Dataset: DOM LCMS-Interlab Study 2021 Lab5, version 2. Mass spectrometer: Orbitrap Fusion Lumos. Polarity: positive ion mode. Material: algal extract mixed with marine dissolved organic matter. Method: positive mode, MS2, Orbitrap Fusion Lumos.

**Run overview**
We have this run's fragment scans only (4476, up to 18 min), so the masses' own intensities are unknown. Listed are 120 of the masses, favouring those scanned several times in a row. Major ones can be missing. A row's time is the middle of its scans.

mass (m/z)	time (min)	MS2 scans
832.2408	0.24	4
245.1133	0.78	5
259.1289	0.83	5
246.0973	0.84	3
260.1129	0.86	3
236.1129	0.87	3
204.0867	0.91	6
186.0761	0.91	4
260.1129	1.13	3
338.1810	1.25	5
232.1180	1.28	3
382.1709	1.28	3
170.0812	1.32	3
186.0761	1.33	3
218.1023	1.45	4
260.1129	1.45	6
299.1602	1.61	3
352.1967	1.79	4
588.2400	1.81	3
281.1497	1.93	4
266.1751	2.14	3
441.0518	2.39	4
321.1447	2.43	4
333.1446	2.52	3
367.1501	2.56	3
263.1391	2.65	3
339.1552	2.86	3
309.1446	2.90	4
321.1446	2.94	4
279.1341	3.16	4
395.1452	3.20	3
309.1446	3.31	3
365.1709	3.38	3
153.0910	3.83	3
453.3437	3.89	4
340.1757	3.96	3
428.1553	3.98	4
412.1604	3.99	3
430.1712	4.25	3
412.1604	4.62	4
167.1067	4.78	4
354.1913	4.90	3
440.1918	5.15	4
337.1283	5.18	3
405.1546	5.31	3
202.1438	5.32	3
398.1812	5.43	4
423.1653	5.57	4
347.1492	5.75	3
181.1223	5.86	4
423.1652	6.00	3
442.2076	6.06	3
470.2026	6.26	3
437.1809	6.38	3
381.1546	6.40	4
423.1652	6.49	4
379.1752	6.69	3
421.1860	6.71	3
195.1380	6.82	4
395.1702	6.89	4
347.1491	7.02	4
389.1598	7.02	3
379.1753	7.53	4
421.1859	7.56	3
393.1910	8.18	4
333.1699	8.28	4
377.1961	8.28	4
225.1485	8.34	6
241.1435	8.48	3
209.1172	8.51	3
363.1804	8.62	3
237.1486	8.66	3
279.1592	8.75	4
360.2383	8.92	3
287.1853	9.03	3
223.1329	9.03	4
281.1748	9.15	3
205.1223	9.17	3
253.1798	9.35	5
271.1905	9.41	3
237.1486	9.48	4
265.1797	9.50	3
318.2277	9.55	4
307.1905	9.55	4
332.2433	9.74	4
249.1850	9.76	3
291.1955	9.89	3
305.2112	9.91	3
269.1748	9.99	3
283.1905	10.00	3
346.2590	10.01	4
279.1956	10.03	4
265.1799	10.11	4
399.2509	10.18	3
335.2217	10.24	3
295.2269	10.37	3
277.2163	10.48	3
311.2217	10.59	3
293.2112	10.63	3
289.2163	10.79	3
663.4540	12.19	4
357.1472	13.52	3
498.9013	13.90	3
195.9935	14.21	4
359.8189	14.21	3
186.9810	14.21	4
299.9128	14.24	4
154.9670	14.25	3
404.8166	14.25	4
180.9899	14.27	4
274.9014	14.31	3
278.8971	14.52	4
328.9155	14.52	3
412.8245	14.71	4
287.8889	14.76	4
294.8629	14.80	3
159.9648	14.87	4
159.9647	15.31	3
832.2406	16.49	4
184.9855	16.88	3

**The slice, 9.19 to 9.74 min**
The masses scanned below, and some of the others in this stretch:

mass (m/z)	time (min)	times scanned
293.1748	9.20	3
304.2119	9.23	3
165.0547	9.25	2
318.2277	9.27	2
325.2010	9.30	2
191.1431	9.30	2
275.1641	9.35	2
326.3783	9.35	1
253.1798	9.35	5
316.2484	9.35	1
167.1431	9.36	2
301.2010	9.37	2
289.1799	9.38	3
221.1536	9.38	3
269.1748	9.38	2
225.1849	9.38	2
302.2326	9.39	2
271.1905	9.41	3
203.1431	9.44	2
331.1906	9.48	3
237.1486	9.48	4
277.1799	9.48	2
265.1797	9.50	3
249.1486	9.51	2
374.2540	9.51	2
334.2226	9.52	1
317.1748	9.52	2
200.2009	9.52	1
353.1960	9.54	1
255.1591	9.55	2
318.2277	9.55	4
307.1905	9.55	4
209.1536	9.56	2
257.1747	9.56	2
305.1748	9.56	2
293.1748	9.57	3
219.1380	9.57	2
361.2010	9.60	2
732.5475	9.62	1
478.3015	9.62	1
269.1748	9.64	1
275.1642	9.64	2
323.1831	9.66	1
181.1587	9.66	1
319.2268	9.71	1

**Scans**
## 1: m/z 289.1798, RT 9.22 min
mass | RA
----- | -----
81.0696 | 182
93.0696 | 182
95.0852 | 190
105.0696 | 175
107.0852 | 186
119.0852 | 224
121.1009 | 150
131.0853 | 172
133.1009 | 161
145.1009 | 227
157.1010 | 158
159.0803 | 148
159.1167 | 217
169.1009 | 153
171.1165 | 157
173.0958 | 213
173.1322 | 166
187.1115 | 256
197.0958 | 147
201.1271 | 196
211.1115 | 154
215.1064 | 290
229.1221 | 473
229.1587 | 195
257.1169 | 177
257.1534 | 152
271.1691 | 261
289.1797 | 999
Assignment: Ion formula C18H25O3+; adduct and structure open.
Peaks:
81.0696 = C6H9+
93.0696 = C7H9+
95.0852 = C7H11+
105.0696 = C8H9+
107.0852 = C8H11+
119.0852 = C9H11+
121.1009 = C9H13+
131.0853 = C10H11+
133.1009 = C10H13+
145.1009 = C11H13+
157.1010 = C12H13+
159.0803 = C11H11O+
159.1167 = C12H15+
169.1009 = C13H13+
171.1165 = C13H15+
173.0958 = C12H13O+
173.1322 = C13H17+
187.1115 = C13H15O+
201.1271 = C14H17O+ (C4H8O2 lost)
211.1115 = C15H15O+
215.1064 = C14H15O2+ (C4H10O lost)
229.1221 = C15H17O2+ (C3H8O lost)
229.1587 = C16H21O+ (C2H4O2 lost)
257.1534 = C17H21O2+ (CH4O lost)
271.1691 = C18H23O2+ (H2O lost)
289.1797 = precursor

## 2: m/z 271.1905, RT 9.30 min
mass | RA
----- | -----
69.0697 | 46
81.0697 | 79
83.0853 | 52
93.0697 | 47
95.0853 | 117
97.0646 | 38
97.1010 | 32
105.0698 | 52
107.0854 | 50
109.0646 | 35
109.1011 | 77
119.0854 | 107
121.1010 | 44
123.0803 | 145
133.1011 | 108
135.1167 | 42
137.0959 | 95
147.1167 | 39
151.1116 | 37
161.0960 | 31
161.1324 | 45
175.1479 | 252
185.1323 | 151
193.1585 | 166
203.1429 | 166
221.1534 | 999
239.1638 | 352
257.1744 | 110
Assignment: Tentatively the lipid FA 14:2;O2 methyl ester (C15H26O4, [M+H]+).
Peaks:
69.0697 = C5H9+
81.0697 = C6H9+
83.0853 = C6H11+
93.0697 = C7H9+
95.0853 = C7H11+
105.0698 = C8H9+
107.0854 = C8H11+
109.1011 = C8H13+
119.0854 = C9H11+
121.1010 = C9H13+
123.0803 = C8H11O+
133.1011 = C10H13+
135.1167 = C10H15+
137.0959 = C9H13O+
161.1324 = C12H17+
175.1479 = C13H19+
185.1323 = C14H17+
193.1585 = C13H21O+ (C2H6O3 lost)
203.1429 = C14H19O+
221.1534 = C14H21O2+
239.1638 = C14H23O3+ (CH4O lost)
257.1744 = C14H25O4+ (CH2 lost)

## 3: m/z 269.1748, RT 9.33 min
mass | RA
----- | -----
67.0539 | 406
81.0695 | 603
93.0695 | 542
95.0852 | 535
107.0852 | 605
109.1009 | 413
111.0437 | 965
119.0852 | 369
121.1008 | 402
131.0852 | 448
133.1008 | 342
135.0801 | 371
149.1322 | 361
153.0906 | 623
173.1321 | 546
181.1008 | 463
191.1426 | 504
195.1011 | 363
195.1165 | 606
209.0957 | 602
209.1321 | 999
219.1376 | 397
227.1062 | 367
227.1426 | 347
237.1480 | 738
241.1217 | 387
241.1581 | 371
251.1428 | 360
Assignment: Ion formula C15H25O4+; adduct and structure open.
Peaks:
67.0539 = C5H7+
81.0695 = C6H9+
93.0695 = C7H9+
95.0852 = C7H11+
107.0852 = C8H11+
109.1009 = C8H13+
111.0437 = C6H7O2+
119.0852 = C9H11+
121.1008 = C9H13+
131.0852 = C10H11+
133.1008 = C10H13+
135.0801 = C9H11O+
149.1322 = C11H17+
153.0906 = C9H13O2+
173.1321 = C13H17+
181.1008 = C14H13+
191.1426 = C13H19O+ (C2H6O3 lost)
195.1011 = C11H15O3+ (C4H10O lost)
219.1376 = C14H19O2+
237.1480 = C14H21O3+ (CH4O lost)

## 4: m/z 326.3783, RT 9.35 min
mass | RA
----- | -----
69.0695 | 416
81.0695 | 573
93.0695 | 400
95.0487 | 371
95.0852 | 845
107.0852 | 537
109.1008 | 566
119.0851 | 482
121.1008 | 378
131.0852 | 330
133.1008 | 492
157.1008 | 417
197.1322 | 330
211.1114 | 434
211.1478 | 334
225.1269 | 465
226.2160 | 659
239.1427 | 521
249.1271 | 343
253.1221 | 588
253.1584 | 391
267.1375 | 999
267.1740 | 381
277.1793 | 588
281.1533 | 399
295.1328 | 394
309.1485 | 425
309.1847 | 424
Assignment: Tentative composition C22H48N+. This spectrum alone may not be enough to confirm it. Much of the strong signal is not assigned to this ion.

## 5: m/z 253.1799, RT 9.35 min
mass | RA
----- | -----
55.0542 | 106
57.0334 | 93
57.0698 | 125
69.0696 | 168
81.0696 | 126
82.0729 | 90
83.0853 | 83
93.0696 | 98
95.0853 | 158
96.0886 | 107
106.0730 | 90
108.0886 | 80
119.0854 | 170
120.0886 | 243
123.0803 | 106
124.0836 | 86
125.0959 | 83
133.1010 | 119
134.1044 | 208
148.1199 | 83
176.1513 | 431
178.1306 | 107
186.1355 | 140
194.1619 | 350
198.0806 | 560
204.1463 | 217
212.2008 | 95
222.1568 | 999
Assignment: Comes out with scan 2, and the two masses fit one molecule, C15H26O4, as [M+H]+ there and [M+H-H2O]+ here. The ion is then C15H25O3+.

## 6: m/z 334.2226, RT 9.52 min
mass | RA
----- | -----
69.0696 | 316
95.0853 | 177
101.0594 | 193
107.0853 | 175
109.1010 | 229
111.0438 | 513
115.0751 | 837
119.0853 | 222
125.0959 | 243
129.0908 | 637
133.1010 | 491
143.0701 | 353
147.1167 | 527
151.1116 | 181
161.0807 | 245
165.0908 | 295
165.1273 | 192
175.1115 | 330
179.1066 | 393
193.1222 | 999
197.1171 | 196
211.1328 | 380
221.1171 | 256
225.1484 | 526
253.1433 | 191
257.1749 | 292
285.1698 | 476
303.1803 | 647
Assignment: Ion C16H32NO6+, likely [M+NH4]+ of C16H28O6; structure open.
Peaks:
69.0696 = C5H9+
95.0853 = C7H11+
101.0594 = C5H9O2+
107.0853 = C8H11+
109.1010 = C8H13+
111.0438 = C6H7O2+
115.0751 = C6H11O2+
119.0853 = C9H11+
125.0959 = C8H13O+
129.0908 = C7H13O2+
133.1010 = C10H13+
143.0701 = C7H11O3+
147.1167 = C11H15+
151.1116 = C10H15O+
161.0807 = C7H13O4+
165.0908 = C10H13O2+
165.1273 = C11H17O+
175.1115 = C12H15O+
179.1066 = C11H15O2+
221.1171 = C13H17O3+
225.1484 = C13H21O3+
253.1433 = C14H21O4+
257.1749 = C14H25O4+ (C2H7NO2 lost)
285.1698 = C15H25O5+
303.1803 = C15H27O6+ (CH5N lost)

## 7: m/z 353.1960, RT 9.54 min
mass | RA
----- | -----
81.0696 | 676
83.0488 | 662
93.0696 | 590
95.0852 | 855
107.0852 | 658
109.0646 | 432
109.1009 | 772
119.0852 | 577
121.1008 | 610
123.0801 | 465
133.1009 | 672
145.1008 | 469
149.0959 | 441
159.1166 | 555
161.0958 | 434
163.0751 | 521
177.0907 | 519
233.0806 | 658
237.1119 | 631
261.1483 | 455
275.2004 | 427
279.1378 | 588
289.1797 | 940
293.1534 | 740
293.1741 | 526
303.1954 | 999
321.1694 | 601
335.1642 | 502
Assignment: Tentative composition C19H29O6+.
Peaks:
81.0696 = C6H9+
83.0488 = C5H7O+
93.0696 = C7H9+
95.0852 = C7H11+
107.0852 = C8H11+
109.0646 = C7H9O+
109.1009 = C8H13+
119.0852 = C9H11+
121.1008 = C9H13+
123.0801 = C8H11O+
133.1009 = C10H13+
145.1008 = C11H13+
149.0959 = C10H13O+
159.1166 = C12H15+
161.0958 = C11H13O+
163.0751 = C10H11O2+
177.0907 = C11H13O2+
237.1119 = C13H17O4+
261.1483 = C16H21O3+ (C3H8O3 lost)
275.2004 = C18H27O2+ (CH2O4 lost)
289.1797 = C18H25O3+ (CH2O2 + H2O lost)
293.1741 = C17H25O4+ (C2H4O2 lost)
321.1694 = C18H25O5+ (CH4O lost)

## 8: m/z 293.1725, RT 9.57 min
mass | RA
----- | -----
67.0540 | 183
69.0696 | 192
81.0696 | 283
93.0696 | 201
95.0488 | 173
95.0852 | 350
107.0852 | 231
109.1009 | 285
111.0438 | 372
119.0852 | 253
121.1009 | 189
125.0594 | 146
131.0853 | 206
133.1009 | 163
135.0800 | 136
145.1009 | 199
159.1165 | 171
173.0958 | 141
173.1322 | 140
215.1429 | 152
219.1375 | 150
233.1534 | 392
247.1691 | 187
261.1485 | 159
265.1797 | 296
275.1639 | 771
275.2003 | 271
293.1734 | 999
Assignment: Ion formula C15H26NaO4+; adduct and structure open. Another ion of the same compound would help confirm this.
Peaks:
67.0540 = C5H7+
69.0696 = C5H9+
81.0696 = C6H9+
93.0696 = C7H9+
95.0488 = C6H7O+
95.0852 = C7H11+
107.0852 = C8H11+
109.1009 = C8H13+
111.0438 = C6H7O2+
119.0852 = C9H11+
121.1009 = C9H13+
125.0594 = C7H9O2+
131.0853 = C10H11+
133.1009 = C10H13+
135.0800 = C9H11O+
145.1009 = C11H13+
159.1165 = C12H15+
173.0958 = C12H13O+
173.1322 = C13H17+
215.1429 = C15H19O+
219.1375 = C14H19O2+
233.1534 = C15H21O2+
293.1734 = precursor

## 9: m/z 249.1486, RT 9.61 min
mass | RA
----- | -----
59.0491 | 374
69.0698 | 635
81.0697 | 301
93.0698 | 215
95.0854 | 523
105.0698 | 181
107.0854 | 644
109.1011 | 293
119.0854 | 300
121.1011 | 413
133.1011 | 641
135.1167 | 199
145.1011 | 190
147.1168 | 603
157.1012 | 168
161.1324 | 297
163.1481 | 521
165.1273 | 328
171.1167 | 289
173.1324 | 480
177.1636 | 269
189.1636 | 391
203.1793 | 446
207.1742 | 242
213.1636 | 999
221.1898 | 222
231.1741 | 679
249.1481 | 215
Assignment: Ion formula C15H21O3+; adduct and structure open.
Peaks:
59.0491 = C3H7O+
69.0698 = C5H9+
81.0697 = C6H9+
93.0698 = C7H9+
95.0854 = C7H11+
105.0698 = C8H9+
107.0854 = C8H11+
109.1011 = C8H13+
119.0854 = C9H11+
121.1011 = C9H13+
133.1011 = C10H13+
135.1167 = C10H15+
145.1011 = C11H13+
147.1168 = C11H15+
157.1012 = C12H13+ (C3H8O3 lost)
161.1324 = C12H17+ (C3H4O3 lost)
163.1481 = C12H19+ (C3H2O3 lost)
165.1273 = C11H17O+ (C4H4O2 lost)
171.1167 = C13H15+ (C2H6O3 lost)
173.1324 = C13H17+ (C2H4O3 lost)
177.1636 = C13H21+ (C2O3 lost)
249.1481 = precursor

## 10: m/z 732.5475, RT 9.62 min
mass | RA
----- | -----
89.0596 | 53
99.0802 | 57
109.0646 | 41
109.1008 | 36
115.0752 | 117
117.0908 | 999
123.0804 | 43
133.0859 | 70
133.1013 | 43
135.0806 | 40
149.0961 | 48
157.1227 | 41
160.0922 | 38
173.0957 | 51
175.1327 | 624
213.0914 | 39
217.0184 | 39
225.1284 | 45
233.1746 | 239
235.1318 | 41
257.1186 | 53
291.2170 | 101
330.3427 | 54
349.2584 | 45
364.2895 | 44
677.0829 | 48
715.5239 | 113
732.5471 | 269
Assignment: [M+NH4]+ of C36H74O13; best candidate, uncertain: PPG (12), CC(O)COC(C)COC(C)COC(C)COC(C)COC(C)COC(C)COC(C)COC(C)COC(C)COC(C)COC(C)CO. Class: Organooxygen compounds.
Peaks:
89.0596 = C4H9O2+
99.0802 = C6H11O+
109.0646 = C7H9O+
115.0752 = C6H11O2+
117.0908 = C6H13O2+
123.0804 = C8H11O+
133.0859 = C6H13O3+
133.1013 = C10H13+
149.0961 = C10H13O+
157.1227 = C9H17O2+
173.0957 = C12H13O+
175.1327 = C9H19O3+
233.1746 = C12H25O4+
235.1318 = C14H19O3+
291.2170 = C15H31O5+
349.2584 = C18H37O6+
732.5471 = precursor
Possible structures for C36H74O13 [M+NH4]+ (probability):
PPG (12), CC(O)COC(C)COC(C)COC(C)COC(C)COC(C)COC(C)COC(C)COC(C)COC(C)COC(C)COC(C)CO (64%)
something else (36%)

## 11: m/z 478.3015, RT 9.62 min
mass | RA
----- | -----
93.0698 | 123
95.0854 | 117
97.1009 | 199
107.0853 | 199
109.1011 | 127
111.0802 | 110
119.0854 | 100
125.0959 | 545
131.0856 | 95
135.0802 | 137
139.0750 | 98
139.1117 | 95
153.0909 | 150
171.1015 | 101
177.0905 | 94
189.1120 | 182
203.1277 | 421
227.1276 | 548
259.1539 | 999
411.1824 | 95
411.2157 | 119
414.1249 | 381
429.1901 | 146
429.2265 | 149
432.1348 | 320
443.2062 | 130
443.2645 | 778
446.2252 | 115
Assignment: Tentative composition C23H44NO9+.
Peaks:
93.0698 = C7H9+
95.0854 = C7H11+
97.1009 = C7H13+
107.0853 = C8H11+
109.1011 = C8H13+
111.0802 = C7H11O+
119.0854 = C9H11+
125.0959 = C8H13O+
131.0856 = C10H11+
135.0802 = C9H11O+
139.0750 = C8H11O2+
139.1117 = C9H15O+
153.0909 = C9H13O2+
171.1015 = C9H15O3+
177.0905 = C11H13O2+
189.1120 = C9H17O4+
203.1277 = C10H19O4+
227.1276 = C12H19O4+
259.1539 = C13H23O5+
443.2645 = C23H39O8+ (H2O + NH3 lost)

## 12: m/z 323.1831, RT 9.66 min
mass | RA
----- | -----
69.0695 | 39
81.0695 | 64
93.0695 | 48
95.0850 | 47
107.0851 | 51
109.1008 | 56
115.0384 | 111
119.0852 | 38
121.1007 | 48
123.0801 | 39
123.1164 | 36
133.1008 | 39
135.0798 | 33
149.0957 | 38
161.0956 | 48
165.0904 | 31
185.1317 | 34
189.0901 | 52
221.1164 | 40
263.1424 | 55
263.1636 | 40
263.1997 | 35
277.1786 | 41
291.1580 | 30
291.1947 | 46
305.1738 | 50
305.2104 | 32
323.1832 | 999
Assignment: Ion C16H28NaO5+, likely [M+Na]+ of C16H28O5; structure open.
Peaks:
69.0695 = C5H9+
81.0695 = C6H9+
93.0695 = C7H9+
95.0850 = C7H11+
107.0851 = C8H11+
109.1008 = C8H13+
115.0384 = C5H7O3+
119.0852 = C9H11+
121.1007 = C9H13+
123.0801 = C8H11O+
123.1164 = C9H15+
133.1008 = C10H13+
135.0798 = C9H11O+
149.0957 = C10H13O+
161.0956 = C11H13O+
165.0904 = C10H13O2+
185.1317 = C14H17+
221.1164 = C13H17O3+
263.1636 = C16H23O3+
323.1832 = precursor

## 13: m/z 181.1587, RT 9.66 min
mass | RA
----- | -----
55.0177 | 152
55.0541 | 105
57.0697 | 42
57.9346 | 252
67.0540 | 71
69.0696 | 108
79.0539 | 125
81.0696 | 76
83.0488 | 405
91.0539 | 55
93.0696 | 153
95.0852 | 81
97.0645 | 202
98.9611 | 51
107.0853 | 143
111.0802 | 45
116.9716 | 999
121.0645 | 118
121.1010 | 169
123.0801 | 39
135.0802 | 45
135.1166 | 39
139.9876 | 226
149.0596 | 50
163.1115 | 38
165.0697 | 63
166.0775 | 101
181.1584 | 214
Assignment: Ion formula C12H21O+; adduct and structure open.

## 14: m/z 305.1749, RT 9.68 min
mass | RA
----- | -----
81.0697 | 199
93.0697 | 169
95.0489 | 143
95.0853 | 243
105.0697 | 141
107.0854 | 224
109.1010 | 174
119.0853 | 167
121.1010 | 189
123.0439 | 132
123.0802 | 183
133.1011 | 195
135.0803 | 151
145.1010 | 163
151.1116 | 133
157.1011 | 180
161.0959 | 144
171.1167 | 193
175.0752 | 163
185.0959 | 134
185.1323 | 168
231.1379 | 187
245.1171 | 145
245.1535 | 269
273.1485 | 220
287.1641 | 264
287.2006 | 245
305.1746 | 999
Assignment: Ion formula C18H25O4+; adduct and structure open.
Peaks:
81.0697 = C6H9+
93.0697 = C7H9+
95.0489 = C6H7O+
95.0853 = C7H11+
105.0697 = C8H9+
107.0854 = C8H11+
109.1010 = C8H13+
119.0853 = C9H11+
121.1010 = C9H13+
123.0439 = C7H7O2+
123.0802 = C8H11O+
133.1011 = C10H13+
135.0803 = C9H11O+
145.1010 = C11H13+
151.1116 = C10H15O+
157.1011 = C12H13+
161.0959 = C11H13O+
171.1167 = C13H15+
175.0752 = C11H11O2+
185.0959 = C13H13O+
185.1323 = C14H17+
231.1379 = C15H19O2+ (C3H6O2 lost)
245.1171 = C15H17O3+ (C3H8O lost)
245.1535 = C16H21O2+ (C2H4O2 lost)
273.1485 = C17H21O3+ (CH4O lost)
287.1641 = C18H23O3+ (H2O lost)
305.1746 = precursor

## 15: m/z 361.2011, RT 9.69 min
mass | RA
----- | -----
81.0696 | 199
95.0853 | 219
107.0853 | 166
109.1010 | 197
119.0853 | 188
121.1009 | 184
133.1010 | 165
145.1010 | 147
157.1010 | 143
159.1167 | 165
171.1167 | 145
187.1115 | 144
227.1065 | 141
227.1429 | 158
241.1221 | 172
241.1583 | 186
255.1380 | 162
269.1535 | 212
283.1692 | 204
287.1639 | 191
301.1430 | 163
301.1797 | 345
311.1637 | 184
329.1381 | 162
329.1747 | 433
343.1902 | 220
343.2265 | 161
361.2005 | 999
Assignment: Ion formula C21H29O5+; adduct and structure open.
Peaks:
81.0696 = C6H9+
95.0853 = C7H11+
107.0853 = C8H11+
109.1010 = C8H13+
119.0853 = C9H11+
121.1009 = C9H13+
133.1010 = C10H13+
145.1010 = C11H13+
157.1010 = C12H13+
159.1167 = C12H15+
171.1167 = C13H15+
187.1115 = C13H15O+
227.1065 = C15H15O2+
227.1429 = C16H19O+
241.1221 = C16H17O2+
241.1583 = C17H21O+
255.1380 = C17H19O2+
269.1535 = C18H21O2+ (C3H8O3 lost)
283.1692 = C19H23O2+ (C2H6O3 lost)
287.1639 = C18H23O3+ (C3H6O2 lost)
301.1430 = C18H21O4+ (C3H8O lost)
301.1797 = C19H25O3+ (C2H4O2 lost)
311.1637 = C20H23O3+
329.1747 = C20H25O4+ (CH4O lost)
343.1902 = C21H27O4+ (H2O lost)
361.2005 = precursor

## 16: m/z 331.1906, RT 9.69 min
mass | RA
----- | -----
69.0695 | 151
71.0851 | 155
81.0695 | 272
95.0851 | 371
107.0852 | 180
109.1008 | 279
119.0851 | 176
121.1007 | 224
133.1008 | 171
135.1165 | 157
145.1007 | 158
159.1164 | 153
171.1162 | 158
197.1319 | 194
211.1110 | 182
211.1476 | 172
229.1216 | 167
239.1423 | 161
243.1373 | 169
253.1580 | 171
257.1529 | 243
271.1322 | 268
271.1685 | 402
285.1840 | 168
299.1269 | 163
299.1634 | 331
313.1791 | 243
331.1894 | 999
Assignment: Ion formula C20H27O4+; adduct and structure open.
Peaks:
69.0695 = C5H9+
71.0851 = C5H11+
81.0695 = C6H9+
95.0851 = C7H11+
107.0852 = C8H11+
109.1008 = C8H13+
119.0851 = C9H11+
121.1007 = C9H13+
133.1008 = C10H13+
135.1165 = C10H15+
145.1007 = C11H13+
159.1164 = C12H15+
171.1162 = C13H15+
197.1319 = C15H17+
211.1110 = C15H15O+
211.1476 = C16H19+
229.1216 = C15H17O2+
239.1423 = C17H19O+ (C3H8O3 lost)
243.1373 = C16H19O2+ (C4H8O2 lost)
253.1580 = C18H21O+ (C2H6O3 lost)
257.1529 = C17H21O2+ (C3H6O2 lost)
271.1322 = C17H19O3+ (C3H8O lost)
271.1685 = C18H23O2+ (C2H4O2 lost)
285.1840 = C19H25O2+ (CH2O2 lost)
299.1634 = C19H23O3+ (CH4O lost)
313.1791 = C20H25O3+ (H2O lost)
331.1894 = precursor

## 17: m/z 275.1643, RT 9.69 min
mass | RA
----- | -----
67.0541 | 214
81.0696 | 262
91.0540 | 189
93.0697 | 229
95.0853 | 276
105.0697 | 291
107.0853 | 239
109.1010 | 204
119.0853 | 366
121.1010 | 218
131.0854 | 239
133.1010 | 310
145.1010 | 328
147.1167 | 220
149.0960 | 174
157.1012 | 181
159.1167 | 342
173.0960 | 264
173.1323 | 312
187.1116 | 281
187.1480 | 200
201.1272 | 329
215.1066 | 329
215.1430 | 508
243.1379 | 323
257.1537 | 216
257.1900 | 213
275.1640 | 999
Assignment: Ion formula C17H23O3+; adduct and structure open.
Peaks:
67.0541 = C5H7+
81.0696 = C6H9+
91.0540 = C7H7+
93.0697 = C7H9+
95.0853 = C7H11+
105.0697 = C8H9+
107.0853 = C8H11+
109.1010 = C8H13+
119.0853 = C9H11+
121.1010 = C9H13+
131.0854 = C10H11+
133.1010 = C10H13+
145.1010 = C11H13+
147.1167 = C11H15+
149.0960 = C10H13O+
157.1012 = C12H13+
159.1167 = C12H15+
173.0960 = C12H13O+
173.1323 = C13H17+
187.1116 = C13H15O+ (C4H8O2 lost)
187.1480 = C14H19+ (C3H4O3 lost)
201.1272 = C14H17O+ (C3H6O2 lost)
215.1066 = C14H15O2+ (C3H8O lost)
215.1430 = C15H19O+ (C2H4O2 lost)
243.1379 = C16H19O2+ (CH4O lost)
257.1537 = C17H21O2+ (H2O lost)
275.1640 = precursor

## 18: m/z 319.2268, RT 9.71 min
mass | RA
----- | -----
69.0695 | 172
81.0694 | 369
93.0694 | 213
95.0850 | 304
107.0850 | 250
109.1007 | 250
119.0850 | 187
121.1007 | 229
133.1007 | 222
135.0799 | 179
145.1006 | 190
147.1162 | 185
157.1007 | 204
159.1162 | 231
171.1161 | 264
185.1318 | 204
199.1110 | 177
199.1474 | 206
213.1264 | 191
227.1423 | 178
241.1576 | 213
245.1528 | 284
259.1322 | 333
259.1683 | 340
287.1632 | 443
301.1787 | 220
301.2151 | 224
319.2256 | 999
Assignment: Ion formula C20H31O3+; adduct and structure open.
Peaks:
69.0695 = C5H9+
81.0694 = C6H9+
93.0694 = C7H9+
95.0850 = C7H11+
107.0850 = C8H11+
109.1007 = C8H13+
119.0850 = C9H11+
121.1007 = C9H13+
133.1007 = C10H13+
135.0799 = C9H11O+
145.1006 = C11H13+
147.1162 = C11H15+
157.1007 = C12H13+
159.1162 = C12H15+
171.1161 = C13H15+
185.1318 = C14H17+
199.1474 = C15H19+
241.1576 = C17H21O+
245.1528 = C16H21O2+ (C4H10O lost)
259.1683 = C17H23O2+ (C3H8O lost)
301.2151 = C20H29O2+ (H2O lost)
319.2256 = precursor

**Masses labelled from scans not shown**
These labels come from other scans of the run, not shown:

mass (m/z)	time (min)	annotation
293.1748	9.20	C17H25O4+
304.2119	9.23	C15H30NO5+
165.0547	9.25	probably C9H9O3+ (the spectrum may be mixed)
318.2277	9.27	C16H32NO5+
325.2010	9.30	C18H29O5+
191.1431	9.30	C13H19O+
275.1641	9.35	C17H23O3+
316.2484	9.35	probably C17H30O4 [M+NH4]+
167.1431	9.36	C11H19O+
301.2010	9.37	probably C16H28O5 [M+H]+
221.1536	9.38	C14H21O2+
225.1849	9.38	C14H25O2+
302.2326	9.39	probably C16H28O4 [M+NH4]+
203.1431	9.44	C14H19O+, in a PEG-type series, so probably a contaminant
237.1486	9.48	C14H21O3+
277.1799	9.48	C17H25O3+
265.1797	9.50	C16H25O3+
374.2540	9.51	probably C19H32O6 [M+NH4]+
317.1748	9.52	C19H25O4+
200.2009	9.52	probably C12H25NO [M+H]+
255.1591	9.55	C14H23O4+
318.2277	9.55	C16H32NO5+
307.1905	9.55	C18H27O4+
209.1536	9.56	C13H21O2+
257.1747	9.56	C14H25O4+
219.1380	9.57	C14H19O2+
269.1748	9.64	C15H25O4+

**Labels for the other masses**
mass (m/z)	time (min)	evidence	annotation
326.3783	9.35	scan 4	tentatively C22H48N+ (the spectrum may be mixed)
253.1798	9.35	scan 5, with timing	probably [M+H-H2O]+ of the molecule that gives 271.1905 (tentatively FA 14:2;O2 methyl ester)
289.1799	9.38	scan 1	C18H25O3+
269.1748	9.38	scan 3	C15H25O4+
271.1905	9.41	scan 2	tentatively FA 14:2;O2 methyl ester, C15H26O4 [M+H]+
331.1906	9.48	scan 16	C20H27O4+
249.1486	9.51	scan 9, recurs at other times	C15H21O3+ (perhaps background, or a peak's tail)
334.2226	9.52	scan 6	probably C16H28O6 [M+NH4]+
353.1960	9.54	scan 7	tentatively C19H29O6+
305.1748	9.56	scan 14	C18H25O4+
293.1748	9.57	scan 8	probably C15H26NaO4+
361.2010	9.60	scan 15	C21H29O5+
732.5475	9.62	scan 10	tentatively PPG (12), C36H74O13 [M+NH4]+, usually a lab contaminant
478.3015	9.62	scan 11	tentatively C23H44NO9+
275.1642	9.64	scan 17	C17H23O3+
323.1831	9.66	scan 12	probably C16H28O5 [M+Na]+
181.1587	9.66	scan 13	probably C12H21O+
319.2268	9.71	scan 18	C20H31O3+

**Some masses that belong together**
- At 9.41 min, 2 masses probably come from one molecule, tentatively FA 14:2;O2 methyl ester (C15H26O4): 271.1905 [M+H]+ and 253.1798 [M+H-H2O]+.